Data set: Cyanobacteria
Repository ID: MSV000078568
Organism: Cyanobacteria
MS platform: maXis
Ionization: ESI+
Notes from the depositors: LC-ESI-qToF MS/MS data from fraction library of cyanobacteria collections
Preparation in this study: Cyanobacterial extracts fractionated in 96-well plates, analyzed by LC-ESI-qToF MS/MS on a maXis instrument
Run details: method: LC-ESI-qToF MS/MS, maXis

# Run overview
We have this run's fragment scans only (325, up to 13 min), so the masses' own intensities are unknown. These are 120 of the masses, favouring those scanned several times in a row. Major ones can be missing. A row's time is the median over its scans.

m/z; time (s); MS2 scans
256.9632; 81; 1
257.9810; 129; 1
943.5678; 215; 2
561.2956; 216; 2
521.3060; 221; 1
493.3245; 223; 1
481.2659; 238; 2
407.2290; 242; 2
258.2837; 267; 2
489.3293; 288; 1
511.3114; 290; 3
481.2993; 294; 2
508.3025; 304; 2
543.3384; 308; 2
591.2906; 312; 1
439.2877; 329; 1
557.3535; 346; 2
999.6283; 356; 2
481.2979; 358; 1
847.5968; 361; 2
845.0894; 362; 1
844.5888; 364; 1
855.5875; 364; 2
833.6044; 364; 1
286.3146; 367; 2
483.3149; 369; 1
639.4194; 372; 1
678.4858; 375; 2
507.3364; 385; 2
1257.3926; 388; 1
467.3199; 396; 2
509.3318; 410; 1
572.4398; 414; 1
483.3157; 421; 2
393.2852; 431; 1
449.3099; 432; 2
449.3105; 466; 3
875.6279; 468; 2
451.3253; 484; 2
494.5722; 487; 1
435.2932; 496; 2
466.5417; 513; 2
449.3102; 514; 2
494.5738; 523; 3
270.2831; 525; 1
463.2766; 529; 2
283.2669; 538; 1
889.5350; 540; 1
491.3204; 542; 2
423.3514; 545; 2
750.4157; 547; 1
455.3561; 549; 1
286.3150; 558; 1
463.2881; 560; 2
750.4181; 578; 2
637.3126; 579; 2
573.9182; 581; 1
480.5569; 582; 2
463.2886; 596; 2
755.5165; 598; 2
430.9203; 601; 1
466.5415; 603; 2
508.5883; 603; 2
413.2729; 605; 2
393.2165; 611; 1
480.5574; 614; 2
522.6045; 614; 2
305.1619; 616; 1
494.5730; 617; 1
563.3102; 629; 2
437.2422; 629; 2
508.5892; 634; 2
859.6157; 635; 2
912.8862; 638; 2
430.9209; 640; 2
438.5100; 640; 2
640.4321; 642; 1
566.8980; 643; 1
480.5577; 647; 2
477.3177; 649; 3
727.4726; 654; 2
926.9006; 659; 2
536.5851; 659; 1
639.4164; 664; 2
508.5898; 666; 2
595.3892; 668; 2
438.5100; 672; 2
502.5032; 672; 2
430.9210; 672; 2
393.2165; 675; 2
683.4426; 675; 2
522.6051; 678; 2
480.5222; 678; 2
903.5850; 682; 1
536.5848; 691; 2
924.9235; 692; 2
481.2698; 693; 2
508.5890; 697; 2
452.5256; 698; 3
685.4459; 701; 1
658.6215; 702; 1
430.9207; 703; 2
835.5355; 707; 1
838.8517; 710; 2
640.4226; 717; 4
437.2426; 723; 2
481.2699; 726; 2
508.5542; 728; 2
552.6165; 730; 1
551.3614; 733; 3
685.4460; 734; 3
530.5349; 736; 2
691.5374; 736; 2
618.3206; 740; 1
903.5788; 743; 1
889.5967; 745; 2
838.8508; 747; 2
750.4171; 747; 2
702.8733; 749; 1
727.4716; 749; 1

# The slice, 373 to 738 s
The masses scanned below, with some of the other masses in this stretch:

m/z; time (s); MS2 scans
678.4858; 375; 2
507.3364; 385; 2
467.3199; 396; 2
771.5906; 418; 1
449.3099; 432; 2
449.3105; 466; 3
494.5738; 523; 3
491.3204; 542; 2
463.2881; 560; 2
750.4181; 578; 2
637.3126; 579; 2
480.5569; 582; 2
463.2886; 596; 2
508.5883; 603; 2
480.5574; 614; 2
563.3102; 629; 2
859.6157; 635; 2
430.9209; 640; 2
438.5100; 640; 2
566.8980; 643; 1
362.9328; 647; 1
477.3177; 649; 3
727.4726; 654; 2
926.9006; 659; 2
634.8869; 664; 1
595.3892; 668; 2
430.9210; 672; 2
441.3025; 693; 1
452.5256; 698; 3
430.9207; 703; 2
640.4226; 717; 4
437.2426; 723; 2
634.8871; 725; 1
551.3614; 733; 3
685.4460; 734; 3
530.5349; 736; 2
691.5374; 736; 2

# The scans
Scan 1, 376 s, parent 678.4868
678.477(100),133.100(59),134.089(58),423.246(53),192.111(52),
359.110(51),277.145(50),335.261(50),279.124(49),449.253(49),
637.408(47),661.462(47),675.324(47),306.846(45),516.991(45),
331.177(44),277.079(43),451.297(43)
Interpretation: Best ion formula, uncertain: C35H68NO11+. This scan alone may not settle the call.

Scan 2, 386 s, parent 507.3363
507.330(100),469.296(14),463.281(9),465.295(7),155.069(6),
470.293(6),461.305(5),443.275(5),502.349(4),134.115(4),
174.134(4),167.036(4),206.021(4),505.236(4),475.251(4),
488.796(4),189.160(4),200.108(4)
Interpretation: Best ion formula, uncertain: C29H47O7+. This scan alone may not settle the call.

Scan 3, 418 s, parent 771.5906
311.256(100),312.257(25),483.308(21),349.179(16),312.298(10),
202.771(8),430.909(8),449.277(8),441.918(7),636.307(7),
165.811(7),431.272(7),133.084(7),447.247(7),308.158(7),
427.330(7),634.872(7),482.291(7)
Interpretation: Best ion formula, uncertain: C44H84O8P+.
Assigned peaks:
311.256 C19H35O3+
427.330 C25H48O3P+
431.272 C19H44O8P+
447.247 C22H40O7P+
483.308 C23H48O8P+

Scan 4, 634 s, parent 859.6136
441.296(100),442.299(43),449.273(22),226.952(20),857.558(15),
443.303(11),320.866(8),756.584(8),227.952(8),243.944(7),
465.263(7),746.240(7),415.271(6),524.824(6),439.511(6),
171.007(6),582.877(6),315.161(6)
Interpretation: The ion is C52H84NaO8+. This scan alone may not settle the call.
Assigned peaks:
315.161 C19H23O4+
449.273 C29H37O4+

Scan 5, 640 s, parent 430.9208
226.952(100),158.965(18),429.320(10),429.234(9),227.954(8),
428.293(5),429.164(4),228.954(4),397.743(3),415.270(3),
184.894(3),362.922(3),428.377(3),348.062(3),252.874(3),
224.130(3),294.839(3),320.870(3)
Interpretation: Reads as inorganic or metal-containing ion. This scan alone may not settle the call.

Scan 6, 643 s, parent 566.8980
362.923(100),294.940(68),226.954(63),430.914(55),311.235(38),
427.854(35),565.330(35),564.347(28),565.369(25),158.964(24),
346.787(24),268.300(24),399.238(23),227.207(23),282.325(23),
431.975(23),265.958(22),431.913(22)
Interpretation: Reads as inorganic or metal-containing ion. This scan alone may not settle the call.

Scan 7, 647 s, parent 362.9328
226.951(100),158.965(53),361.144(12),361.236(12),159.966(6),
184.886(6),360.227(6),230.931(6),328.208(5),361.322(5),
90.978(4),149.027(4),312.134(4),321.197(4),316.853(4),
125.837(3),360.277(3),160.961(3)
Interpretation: Reads as inorganic or metal-containing ion.

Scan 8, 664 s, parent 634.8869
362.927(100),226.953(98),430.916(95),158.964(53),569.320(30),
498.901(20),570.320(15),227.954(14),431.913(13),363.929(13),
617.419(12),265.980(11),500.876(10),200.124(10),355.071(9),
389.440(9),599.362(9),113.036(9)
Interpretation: Reads as inorganic or metal-containing ion.

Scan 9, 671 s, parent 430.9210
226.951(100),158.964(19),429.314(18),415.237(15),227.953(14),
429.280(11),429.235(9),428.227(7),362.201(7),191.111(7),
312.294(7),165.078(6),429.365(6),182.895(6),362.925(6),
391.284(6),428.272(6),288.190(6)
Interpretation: Reads as inorganic or metal-containing ion. This scan alone may not settle the call.

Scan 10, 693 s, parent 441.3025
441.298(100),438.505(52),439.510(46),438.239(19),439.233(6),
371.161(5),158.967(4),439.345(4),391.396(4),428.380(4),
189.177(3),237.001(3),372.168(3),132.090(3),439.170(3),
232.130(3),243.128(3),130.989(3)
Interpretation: Best ion formula, uncertain: C26H42NaO4+. This scan alone may not settle the call. Much of the strong signal is not assigned to this ion.

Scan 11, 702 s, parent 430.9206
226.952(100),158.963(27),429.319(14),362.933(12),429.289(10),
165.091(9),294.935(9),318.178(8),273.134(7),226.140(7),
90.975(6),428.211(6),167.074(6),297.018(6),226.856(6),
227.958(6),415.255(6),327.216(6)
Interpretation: Reads as inorganic or metal-containing ion.

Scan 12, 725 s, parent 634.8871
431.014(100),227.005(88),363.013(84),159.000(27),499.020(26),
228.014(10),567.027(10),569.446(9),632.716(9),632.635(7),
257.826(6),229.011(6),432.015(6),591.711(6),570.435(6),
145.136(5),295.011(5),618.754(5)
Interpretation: Reads as inorganic or metal-containing ion. This scan alone may not settle the call.

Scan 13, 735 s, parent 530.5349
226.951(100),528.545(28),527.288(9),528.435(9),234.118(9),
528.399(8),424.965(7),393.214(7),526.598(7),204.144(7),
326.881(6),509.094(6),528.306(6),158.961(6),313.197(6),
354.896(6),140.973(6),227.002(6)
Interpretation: Reads as inorganic or metal-containing ion. This scan alone may not settle the call.

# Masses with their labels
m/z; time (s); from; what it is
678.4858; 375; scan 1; tentatively C35H68NO11+
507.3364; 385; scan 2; tentatively C29H47O7+
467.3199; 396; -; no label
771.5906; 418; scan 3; tentatively C44H84O8P+
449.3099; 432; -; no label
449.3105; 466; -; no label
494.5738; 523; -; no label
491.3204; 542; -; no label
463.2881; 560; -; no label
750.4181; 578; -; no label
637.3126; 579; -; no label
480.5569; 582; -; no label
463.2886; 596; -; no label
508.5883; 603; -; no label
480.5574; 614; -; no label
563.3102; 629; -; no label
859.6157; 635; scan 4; probably C52H84NaO8+
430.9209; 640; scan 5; probably an inorganic or metal-containing ion
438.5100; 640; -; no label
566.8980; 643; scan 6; probably an inorganic or metal-containing ion
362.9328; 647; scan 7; probably an inorganic or metal-containing ion
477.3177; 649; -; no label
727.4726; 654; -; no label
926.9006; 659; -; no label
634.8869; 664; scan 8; probably an inorganic or metal-containing ion
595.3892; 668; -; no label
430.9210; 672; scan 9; probably an inorganic or metal-containing ion
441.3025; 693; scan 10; tentatively C26H42NaO4+ (the spectrum may be mixed)
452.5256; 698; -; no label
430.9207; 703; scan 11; probably an inorganic or metal-containing ion
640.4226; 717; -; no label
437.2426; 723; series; likely a PEG-type polymer or detergent, in a series 44.026 Da apart in neutral mass
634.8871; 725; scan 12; probably an inorganic or metal-containing ion
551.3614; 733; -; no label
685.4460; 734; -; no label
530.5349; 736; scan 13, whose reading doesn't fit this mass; no label
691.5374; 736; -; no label